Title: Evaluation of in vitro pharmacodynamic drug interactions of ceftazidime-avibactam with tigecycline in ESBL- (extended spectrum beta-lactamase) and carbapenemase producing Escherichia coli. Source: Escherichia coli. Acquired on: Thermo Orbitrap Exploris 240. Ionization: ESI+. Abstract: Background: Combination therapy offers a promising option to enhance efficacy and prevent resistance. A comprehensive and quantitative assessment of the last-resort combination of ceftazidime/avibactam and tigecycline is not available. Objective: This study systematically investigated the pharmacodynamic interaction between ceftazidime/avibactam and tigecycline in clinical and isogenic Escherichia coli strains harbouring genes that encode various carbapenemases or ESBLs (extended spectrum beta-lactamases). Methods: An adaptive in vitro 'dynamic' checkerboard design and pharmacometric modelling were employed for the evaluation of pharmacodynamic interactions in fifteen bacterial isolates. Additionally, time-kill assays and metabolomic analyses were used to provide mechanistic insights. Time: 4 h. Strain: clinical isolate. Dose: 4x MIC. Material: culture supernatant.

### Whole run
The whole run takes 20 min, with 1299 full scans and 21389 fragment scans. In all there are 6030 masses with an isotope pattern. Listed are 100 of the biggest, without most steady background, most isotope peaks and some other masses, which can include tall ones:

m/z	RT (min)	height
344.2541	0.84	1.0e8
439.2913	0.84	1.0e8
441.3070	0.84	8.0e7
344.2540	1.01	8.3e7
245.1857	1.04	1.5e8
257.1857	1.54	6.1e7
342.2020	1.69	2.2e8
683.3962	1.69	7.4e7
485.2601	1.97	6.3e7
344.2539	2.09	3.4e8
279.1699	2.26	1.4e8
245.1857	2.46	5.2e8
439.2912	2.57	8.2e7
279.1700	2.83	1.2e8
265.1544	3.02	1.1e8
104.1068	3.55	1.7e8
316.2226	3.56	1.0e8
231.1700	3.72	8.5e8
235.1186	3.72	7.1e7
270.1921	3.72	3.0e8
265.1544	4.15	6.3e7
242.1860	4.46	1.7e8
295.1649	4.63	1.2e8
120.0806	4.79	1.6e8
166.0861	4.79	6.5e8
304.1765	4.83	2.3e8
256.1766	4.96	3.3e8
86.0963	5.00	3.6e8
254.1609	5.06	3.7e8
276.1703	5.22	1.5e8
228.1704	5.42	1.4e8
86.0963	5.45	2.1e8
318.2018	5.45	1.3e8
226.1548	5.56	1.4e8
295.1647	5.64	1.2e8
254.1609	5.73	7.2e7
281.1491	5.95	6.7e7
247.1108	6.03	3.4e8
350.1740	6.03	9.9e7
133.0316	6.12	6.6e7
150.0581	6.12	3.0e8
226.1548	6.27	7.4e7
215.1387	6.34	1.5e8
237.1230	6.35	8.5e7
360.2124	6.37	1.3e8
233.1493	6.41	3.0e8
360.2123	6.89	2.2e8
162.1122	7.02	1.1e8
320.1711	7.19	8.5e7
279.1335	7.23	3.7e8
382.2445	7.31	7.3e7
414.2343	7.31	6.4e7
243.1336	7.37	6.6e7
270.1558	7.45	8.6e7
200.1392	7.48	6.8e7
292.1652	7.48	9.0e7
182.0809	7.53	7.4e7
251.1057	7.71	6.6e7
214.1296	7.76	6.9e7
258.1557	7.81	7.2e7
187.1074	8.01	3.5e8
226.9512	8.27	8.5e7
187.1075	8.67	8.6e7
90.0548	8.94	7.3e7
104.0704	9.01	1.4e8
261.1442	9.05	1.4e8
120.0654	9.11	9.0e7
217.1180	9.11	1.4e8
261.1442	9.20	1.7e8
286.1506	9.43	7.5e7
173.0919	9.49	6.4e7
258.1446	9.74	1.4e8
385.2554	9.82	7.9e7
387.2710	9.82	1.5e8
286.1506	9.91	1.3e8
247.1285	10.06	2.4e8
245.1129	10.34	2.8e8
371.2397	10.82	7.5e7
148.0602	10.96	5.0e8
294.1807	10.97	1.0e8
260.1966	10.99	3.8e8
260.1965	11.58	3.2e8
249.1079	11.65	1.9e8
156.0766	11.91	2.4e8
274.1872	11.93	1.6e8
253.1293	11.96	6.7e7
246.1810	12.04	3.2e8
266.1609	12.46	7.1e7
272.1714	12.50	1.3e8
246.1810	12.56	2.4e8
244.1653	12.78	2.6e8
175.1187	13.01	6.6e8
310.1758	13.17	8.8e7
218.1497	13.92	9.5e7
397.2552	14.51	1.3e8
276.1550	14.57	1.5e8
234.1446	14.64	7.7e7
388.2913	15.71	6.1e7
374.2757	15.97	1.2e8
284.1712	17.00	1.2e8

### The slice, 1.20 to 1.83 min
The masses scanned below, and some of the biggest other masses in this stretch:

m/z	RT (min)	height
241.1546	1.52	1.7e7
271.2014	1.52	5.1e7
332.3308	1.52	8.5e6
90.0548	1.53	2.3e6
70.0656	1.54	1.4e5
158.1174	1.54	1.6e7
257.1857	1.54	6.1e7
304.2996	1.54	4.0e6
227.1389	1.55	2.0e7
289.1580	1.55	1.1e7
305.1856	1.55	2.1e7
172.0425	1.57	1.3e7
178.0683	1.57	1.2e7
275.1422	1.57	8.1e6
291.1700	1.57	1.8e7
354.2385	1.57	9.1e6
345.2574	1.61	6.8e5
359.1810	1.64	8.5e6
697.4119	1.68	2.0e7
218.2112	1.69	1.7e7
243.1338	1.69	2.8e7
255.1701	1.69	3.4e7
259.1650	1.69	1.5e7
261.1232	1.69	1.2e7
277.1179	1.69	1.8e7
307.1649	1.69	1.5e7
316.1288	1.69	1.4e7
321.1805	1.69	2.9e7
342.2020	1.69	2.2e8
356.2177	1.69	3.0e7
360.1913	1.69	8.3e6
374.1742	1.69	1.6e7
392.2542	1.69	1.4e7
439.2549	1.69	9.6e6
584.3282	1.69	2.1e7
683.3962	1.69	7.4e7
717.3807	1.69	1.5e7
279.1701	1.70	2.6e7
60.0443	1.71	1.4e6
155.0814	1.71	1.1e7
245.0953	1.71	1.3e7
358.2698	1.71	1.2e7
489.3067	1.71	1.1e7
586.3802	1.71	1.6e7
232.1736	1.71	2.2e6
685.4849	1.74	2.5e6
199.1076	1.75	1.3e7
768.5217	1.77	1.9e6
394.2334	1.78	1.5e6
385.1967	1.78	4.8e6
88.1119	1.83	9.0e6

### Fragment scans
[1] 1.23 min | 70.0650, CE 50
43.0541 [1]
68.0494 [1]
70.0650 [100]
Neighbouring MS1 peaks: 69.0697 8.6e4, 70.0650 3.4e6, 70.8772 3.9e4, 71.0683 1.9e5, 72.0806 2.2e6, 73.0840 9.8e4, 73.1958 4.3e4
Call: Composition C4H8N+; not identified further. May be an in-source fragment. (p = 0.99).
Fragment ions:
- m/z 43.0541 C3H7+ (loss of HCN)
- m/z 70.0650 C4H8N+ (precursor)

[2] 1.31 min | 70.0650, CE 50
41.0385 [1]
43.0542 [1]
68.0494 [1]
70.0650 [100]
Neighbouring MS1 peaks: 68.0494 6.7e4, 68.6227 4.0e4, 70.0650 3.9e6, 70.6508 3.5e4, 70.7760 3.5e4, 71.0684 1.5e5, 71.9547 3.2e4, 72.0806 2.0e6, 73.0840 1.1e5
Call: Composition C4H8N+; not identified further. (p = 0.99).
Fragment ions:
- m/z 41.0385 C3H5+ (loss of CH3N)
- m/z 43.0542 C3H7+ (loss of HCN)
- m/z 70.0650 C4H8N+ (precursor)

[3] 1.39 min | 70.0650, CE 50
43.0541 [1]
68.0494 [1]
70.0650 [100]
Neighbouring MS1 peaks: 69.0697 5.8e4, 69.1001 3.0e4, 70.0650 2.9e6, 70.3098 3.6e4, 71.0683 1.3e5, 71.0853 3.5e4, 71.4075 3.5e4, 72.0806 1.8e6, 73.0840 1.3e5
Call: Composition C4H8N+; not identified further. May be an in-source fragment.

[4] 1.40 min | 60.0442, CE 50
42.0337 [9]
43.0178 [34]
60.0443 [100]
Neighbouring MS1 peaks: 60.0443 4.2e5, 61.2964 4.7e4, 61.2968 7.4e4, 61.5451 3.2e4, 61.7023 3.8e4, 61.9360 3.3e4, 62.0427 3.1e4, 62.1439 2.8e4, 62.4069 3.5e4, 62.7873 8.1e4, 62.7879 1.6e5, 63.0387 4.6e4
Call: [M+H]+ of C2H5NO, probably Acetamide, CC(N)=O. (p = 0.81). Class: Carboximidic acids and derivatives.
Structure candidates for C2H5NO [M+H]+, most likely first:
- Acetamide, CC(N)=O, p=81%
- something else, p=19%
Fragment ions:
- m/z 42.0337 C2H4N+ (loss of H2O)
- m/z 43.0178 C2H3O+ (loss of NH3)
- m/z 60.0443 C2H6NO+ (precursor)

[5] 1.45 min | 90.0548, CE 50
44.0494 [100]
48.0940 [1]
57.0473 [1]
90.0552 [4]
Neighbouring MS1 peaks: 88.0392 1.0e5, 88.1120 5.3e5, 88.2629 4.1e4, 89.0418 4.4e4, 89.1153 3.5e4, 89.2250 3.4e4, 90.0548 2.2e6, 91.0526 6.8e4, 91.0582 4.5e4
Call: Composition C3H8NO2+; not identified further. (p = 1.00).
Fragment ions:
- m/z 44.0494 C2H6N+ (loss of CH2O2)
- m/z 90.0552 C3H8NO2+ (precursor)

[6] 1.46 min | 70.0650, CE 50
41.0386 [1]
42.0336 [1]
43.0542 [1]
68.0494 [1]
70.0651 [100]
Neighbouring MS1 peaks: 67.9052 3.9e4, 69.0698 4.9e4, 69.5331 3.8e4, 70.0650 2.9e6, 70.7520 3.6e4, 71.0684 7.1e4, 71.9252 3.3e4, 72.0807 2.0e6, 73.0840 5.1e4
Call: Likely formula C4H7N ([M+H]+, ion C4H8N+). (p = 0.88).
Structure candidates for C4H7N [M+H]+, most likely first:
- 1-Pyrroline, C1=NCCC1, p=20%
- something else, p=80%
Fragment ions:
- m/z 41.0386 C3H5+ (loss of CH3N)
- m/z 42.0336 C2H4N+ (loss of C2H4)
- m/z 43.0542 C3H7+ (loss of HCN)
- m/z 70.0651 C4H8N+ (precursor)

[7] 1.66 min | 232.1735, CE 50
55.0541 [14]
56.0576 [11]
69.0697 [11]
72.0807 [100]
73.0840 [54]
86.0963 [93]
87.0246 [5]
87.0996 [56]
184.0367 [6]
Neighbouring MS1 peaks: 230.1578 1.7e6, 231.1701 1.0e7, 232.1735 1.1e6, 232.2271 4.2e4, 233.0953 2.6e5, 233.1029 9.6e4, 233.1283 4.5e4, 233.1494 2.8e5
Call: [M+H]+ of C11H22N2O3; a weak lead is ValylIsoleucine, CCC(C)C(NC(=O)C(N)C(C)C)C(=O)O or something close to it. (p = 0.51) Class: Carboxylic acids and derivatives. What was isolated is the M+1 isotope of that ion.

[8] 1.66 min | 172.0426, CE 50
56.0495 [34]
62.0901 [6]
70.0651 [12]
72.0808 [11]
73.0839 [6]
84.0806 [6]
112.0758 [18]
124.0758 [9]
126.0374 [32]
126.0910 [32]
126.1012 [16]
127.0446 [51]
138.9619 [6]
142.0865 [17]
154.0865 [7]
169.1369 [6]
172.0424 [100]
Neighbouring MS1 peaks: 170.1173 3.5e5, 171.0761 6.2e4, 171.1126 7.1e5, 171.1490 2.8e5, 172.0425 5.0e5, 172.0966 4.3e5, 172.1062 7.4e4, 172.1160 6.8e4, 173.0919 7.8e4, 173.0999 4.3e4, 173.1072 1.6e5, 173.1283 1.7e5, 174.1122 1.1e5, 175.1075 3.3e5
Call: Tentative composition C7H10NO2S+. (p = 0.51) The spectrum may be mixed.
Fragment ions:
- m/z 56.0495 C3H6N+
- m/z 70.0651 C4H8N+
- m/z 72.0808 C4H10N+ (loss of C3O2S)
- m/z 84.0806 C5H10N+ (loss of C2O2S)
- m/z 112.0758 C6H10NO+ (loss of COS)
- m/z 124.0758 C7H10NO+ (loss of OS)
- m/z 126.0374 C6H8NS+ (loss of CH2O2)
- m/z 172.0424 C7H10NO2S+ (precursor)

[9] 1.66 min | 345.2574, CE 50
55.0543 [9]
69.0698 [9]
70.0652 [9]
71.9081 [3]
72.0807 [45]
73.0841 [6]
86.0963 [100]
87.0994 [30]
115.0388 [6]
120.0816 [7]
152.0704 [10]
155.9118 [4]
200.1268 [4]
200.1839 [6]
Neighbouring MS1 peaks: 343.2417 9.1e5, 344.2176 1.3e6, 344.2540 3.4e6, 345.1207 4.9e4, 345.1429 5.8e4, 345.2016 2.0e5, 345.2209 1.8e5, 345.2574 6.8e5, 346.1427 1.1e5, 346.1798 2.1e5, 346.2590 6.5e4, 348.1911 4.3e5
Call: [M+H]+ of C17H33N3O4; a weak lead is Leu-Ile-Val, CCC(C)C(NC(=O)C(N)CC(C)C)C(=O)NC(C(=O)O)C(C)C or something close to it. What was isolated is the M+1 isotope of that ion. (p = 0.51)

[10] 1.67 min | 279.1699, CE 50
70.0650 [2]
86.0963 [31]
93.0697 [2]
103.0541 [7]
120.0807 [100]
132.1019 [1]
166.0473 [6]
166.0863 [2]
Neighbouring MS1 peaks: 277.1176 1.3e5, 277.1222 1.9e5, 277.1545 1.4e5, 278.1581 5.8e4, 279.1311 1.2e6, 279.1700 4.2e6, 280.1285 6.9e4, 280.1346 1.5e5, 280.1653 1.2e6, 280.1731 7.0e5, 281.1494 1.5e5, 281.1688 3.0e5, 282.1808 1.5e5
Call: [M+H]+ of C15H22N2O3; a weak lead is H-Phe-Leu-OH, CC(C)CC(NC(=O)C(N)Cc1ccccc1)C(=O)O or something close to it. (p = 0.54).
Fragment ions:
- m/z 86.0963 C5H12N+
- m/z 103.0541 C8H7+
- m/z 120.0807 C8H10N+

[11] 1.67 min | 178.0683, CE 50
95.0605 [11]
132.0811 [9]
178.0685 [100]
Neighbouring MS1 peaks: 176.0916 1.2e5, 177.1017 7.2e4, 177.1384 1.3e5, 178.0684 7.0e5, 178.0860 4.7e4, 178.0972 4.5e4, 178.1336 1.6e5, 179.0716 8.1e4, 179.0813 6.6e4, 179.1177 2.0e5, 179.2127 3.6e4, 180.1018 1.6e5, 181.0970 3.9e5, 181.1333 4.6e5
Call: Composition C10H12NS+; not identified further. This scan alone may not settle the call.

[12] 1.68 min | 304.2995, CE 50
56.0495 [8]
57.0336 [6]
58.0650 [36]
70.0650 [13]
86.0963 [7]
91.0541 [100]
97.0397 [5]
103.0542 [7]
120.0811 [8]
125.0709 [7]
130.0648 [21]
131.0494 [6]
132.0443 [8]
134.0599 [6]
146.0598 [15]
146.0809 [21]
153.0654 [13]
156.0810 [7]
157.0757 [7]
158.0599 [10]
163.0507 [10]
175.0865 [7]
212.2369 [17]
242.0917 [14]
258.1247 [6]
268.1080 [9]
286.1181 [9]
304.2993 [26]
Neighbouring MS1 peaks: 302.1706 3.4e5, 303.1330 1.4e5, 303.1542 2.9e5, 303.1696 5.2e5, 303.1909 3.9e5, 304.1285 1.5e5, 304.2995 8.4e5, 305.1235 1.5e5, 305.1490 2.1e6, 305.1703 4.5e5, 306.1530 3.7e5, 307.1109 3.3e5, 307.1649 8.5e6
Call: Likely Benzododecinium, CCCCCCCCCCCC[N+](C)(C)Cc1ccccc1 or a close isomer (C21H38N, [M]+). (p = 0.82).
Structure candidates for C21H38N [M]+, most likely first:
- Benzododecinium, CCCCCCCCCCCC[N+](C)(C)Cc1ccccc1, p=31%
- something else, p=69%
Fragment ions:
- m/z 56.0495 C3H6N+
- m/z 58.0650 C3H8N+
- m/z 70.0650 C4H8N+
- m/z 86.0963 C5H12N+
- m/z 91.0541 C7H7+
- m/z 103.0542 C8H7+
- m/z 120.0811 C8H10N+
- m/z 212.2369 C14H30N+ (loss of C7H8)
- m/z 304.2993 C21H38N+ (precursor)

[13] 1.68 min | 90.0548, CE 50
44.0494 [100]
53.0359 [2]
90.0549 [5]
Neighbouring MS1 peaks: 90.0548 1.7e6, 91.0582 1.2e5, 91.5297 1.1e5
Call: Likely formula C3H7NO2 ([M+H]+, ion C3H8NO2+). This scan alone may not settle the call. (p = 0.71).
Structure candidates for C3H7NO2 [M+H]+, most likely first:
- Alanine, CC(N)C(=O)O, p=31%
- something else, p=69%
Fragment ions:
- m/z 44.0494 C2H6N+ (loss of CH2O2)
- m/z 90.0549 C3H8NO2+ (precursor)

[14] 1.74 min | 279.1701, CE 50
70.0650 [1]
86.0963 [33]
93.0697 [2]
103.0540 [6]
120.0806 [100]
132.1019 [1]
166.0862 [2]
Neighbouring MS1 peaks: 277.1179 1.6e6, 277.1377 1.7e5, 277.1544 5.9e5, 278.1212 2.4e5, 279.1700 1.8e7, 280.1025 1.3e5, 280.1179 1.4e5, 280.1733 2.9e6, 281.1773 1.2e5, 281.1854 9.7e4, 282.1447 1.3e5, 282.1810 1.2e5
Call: [M+H]+ of C15H22N2O3; a weak lead is H-Phe-Leu-OH, CC(C)CC(NC(=O)C(N)Cc1ccccc1)C(=O)O or something close to it. (p = 0.55). Class: Carboxylic acids and derivatives.
Fragment ions:
- m/z 86.0963 C5H12N+
- m/z 103.0540 C8H7+
- m/z 120.0806 C8H10N+

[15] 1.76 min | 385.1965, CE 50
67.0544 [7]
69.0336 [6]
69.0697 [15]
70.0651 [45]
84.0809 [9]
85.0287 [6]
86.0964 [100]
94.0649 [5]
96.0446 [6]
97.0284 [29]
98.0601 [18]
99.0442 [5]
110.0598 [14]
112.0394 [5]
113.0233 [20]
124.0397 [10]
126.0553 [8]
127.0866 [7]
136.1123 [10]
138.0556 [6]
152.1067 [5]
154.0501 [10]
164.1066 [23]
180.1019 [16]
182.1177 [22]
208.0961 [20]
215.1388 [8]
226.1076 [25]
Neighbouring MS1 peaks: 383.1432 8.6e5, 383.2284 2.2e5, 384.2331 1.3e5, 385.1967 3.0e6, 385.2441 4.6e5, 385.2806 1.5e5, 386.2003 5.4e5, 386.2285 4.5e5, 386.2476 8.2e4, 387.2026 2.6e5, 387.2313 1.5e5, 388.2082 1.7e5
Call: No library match. Formula candidates: C18H29N2O7+, score 0.84. The first would be C18H28N2O7 as [M+H]+. Assuming C18H29N2O7+: fragments: 226.1076 C11H16NO4+, 215.1388 C10H19N2O3+, 208.0961 C11H14NO3+, 182.1177 C10H16NO2+, 180.1019 C10H14NO2+, 164.1066 C10H14NO+, 154.0501 C7H8NO3+, 152.1067 C9H14NO+, 138.0556 C7H8NO2+, 136.1123 C9H14N+, 127.0866 C6H11N2O+, 126.0553 C6H8NO2+, 124.0397 C6H6NO2+, 113.0233 C5H5O3+, 112.0394 C5H6NO2+, 110.0598 C6H8NO+, 99.0442 C5H7O2+, 98.0601 C5H8NO+, 97.0284 C5H5O2+, 96.0446 C5H6NO+, 94.0649 C6H8N+, 86.0964 C5H12N+, 85.0287 C4H5O2+, 84.0809 C5H10N+, 70.0651 C4H8N+, 69.0697 C5H9+, 69.0336 C4H5O+, 67.0544 C5H7+. Neutral losses: C8H13NO5 to 182.1177.

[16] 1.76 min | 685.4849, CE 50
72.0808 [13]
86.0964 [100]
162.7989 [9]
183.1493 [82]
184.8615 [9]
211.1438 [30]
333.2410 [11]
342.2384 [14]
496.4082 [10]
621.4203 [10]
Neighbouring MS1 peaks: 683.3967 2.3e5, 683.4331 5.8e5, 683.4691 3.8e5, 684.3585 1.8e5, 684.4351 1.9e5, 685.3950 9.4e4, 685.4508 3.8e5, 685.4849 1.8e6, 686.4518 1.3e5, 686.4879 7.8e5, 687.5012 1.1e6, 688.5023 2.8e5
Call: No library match. Formula: undetermined. Low-mass fragments fit 86.0964 C5H12N+, 72.0808 C4H10N+. Commonly read as 86.0964 (leucine or isoleucine immonium), though other structures fit.

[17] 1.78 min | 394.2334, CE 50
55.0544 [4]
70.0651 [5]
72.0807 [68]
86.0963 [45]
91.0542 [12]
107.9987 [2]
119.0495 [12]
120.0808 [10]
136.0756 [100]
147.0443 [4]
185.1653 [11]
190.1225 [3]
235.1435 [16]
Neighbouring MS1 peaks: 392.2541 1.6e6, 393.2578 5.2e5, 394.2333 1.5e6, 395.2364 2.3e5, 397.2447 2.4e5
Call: [M+H]+ of C20H31N3O5; a weak lead is Tyr-Val-Leu, CC(C)CC(NC(=O)C(NC(=O)C(N)Cc1ccc(O)cc1)C(C)C)C(=O)O or something close to it. (p = 0.52).
Structure candidates for C20H31N3O5 [M+H]+, most likely first:
- Tyr-Val-Leu, CC(C)CC(NC(=O)C(NC(=O)C(N)Cc1ccc(O)cc1)C(C)C)C(=O)O, p=25%
- Tyr-Val-Ile, CCC(C)C(NC(=O)C(NC(=O)C(N)Cc1ccc(O)cc1)C(C)C)C(=O)O, p=7%
- something else, p=68%
Fragment ions:
- m/z 70.0651 C4H8N+
- m/z 72.0807 C4H10N+
- m/z 86.0963 C5H12N+
- m/z 91.0542 C7H7+
- m/z 119.0495 C8H7O+
- m/z 120.0808 C8H10N+
- m/z 136.0756 C8H10NO+
- m/z 185.1653 C10H21N2O+
- m/z 235.1435 C13H19N2O2+

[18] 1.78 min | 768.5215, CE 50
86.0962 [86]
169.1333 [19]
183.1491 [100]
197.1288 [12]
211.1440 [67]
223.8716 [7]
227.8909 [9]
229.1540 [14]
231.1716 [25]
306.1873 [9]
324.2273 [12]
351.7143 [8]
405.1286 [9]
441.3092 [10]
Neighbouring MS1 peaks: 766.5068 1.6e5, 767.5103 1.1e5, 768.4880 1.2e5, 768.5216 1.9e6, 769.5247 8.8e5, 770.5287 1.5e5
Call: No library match. Formula: undetermined. Low-mass fragments fit 169.1333 C9H17N2O+, 86.0962 C5H12N+. Commonly read as 86.0962 (leucine or isoleucine immonium), though other structures fit.

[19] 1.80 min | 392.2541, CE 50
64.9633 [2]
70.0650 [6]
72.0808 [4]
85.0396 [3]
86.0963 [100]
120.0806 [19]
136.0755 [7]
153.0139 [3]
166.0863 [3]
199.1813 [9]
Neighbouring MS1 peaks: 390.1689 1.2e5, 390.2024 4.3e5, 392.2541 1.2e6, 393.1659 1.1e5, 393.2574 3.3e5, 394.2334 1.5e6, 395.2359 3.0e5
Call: [M+H]+ of C21H33N3O4; a weak lead is Leu-Leu-Phe, CC(C)CC(N)C(=O)NC(CC(C)C)C(=O)NC(Cc1ccccc1)C(=O)O or something close to it. This scan alone may not settle the call. (p = 0.52).
Structure candidates for C21H33N3O4 [M+H]+, most likely first:
- Leu-Leu-Phe, CC(C)CC(N)C(=O)NC(CC(C)C)C(=O)NC(Cc1ccccc1)C(=O)O, p=19%
- Ile-Leu-Phe, CCC(C)C(N)C(=O)NC(CC(C)C)C(=O)NC(Cc1ccccc1)C(=O)O, p=5%
- Leu-Ile-Phe, CCC(C)C(NC(=O)C(N)CC(C)C)C(=O)NC(Cc1ccccc1)C(=O)O, p=4%
- Ile-Ile-Phe, CCC(C)C(N)C(=O)NC(C(=O)NC(Cc1ccccc1)C(=O)O)C(C)CC, p=3%
- something else, p=69%
Fragment ions:
- m/z 70.0650 C4H8N+
- m/z 86.0963 C5H12N+
- m/z 120.0806 C8H10N+
- m/z 136.0755 C8H10NO+

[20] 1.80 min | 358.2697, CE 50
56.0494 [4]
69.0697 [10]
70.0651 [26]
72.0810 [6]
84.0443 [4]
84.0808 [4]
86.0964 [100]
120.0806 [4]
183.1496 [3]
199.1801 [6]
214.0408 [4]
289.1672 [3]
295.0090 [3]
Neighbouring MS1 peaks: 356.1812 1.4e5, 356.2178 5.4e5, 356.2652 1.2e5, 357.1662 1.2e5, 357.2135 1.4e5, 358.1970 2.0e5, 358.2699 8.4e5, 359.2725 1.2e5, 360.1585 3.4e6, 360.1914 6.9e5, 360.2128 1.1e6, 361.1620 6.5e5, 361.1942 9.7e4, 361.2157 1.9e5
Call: Likely formula C18H35N3O4 ([M+H]+, ion C18H36N3O4+). (p = 0.91).
Structure candidates for C18H35N3O4 [M+H]+, most likely first:
- Leu-leu-leu, CC(C)CC(N)C(=O)NC(CC(C)C)C(=O)NC(CC(C)C)C(=O)O, p=15%
- Ile-Ile-Ile, CCC(C)C(N)C(=O)NC(C(=O)NC(C(=O)O)C(C)CC)C(C)CC, p=4%
- something else, p=81%
Fragment ions:
- m/z 69.0697 C5H9+
- m/z 70.0651 C4H8N+
- m/z 72.0810 C4H10N+
- m/z 84.0443 C4H6NO+
- m/z 84.0808 C5H10N+
- m/z 86.0964 C5H12N+
- m/z 120.0806 C8H10N+
- m/z 199.1801 C11H23N2O+

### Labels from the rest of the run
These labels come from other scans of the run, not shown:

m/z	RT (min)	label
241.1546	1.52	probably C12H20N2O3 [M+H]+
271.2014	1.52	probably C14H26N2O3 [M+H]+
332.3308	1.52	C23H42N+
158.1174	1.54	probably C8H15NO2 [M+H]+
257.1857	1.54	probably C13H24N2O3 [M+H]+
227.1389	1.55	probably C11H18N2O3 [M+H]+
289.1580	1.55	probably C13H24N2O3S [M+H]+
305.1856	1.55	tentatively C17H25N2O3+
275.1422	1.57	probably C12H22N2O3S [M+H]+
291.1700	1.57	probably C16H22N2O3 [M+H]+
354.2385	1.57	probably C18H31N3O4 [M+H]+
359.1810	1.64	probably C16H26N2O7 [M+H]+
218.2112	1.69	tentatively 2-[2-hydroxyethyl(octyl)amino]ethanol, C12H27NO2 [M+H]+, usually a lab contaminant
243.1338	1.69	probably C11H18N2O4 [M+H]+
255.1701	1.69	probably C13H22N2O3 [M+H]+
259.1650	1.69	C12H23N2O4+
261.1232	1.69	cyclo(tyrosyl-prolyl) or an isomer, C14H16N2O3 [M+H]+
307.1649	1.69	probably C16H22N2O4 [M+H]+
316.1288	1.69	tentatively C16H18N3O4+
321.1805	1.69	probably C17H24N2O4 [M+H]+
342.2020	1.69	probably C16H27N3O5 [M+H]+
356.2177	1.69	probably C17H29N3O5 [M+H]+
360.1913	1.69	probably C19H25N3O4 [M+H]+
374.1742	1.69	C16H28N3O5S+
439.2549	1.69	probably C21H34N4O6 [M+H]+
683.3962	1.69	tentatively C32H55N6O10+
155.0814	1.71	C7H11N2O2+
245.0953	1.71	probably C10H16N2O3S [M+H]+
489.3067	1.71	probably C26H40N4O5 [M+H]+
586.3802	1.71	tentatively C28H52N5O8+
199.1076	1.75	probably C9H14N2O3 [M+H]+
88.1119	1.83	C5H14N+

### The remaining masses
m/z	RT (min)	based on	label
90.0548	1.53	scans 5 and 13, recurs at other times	probably C3H7NO2 [M+H]+ (perhaps background, or a peak's tail)
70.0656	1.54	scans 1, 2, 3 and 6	probably C4H7N [M+H]+
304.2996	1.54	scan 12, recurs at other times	likely Benzododecinium or an isomer, C21H38N [M]+, usually a lab contaminant (perhaps background, or a peak's tail)
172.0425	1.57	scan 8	tentatively C7H10NO2S+ (the spectrum may be mixed)
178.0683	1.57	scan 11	probably C10H12NS+
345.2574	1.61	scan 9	perhaps an isotope peak of C17H34N3O4+
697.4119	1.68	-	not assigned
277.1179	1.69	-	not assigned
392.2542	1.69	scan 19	tentatively Leu-Leu-Phe or an isomer, C21H33N3O4 [M+H]+
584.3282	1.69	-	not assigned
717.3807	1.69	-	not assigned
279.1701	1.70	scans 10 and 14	tentatively H-Phe-Leu-OH or an isomer, C15H22N2O3 [M+H]+
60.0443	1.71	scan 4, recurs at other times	likely Acetamide, C2H5NO [M+H]+ (perhaps background, or a peak's tail)
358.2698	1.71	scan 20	probably C18H35N3O4 [M+H]+
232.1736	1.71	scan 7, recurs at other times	perhaps an isotope peak of C11H23N2O3+ (perhaps background, or a peak's tail)
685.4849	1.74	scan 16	not assigned
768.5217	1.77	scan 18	not assigned
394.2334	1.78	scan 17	tentatively Tyr-Val-Leu or an isomer, C20H31N3O5 [M+H]+
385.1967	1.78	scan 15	not assigned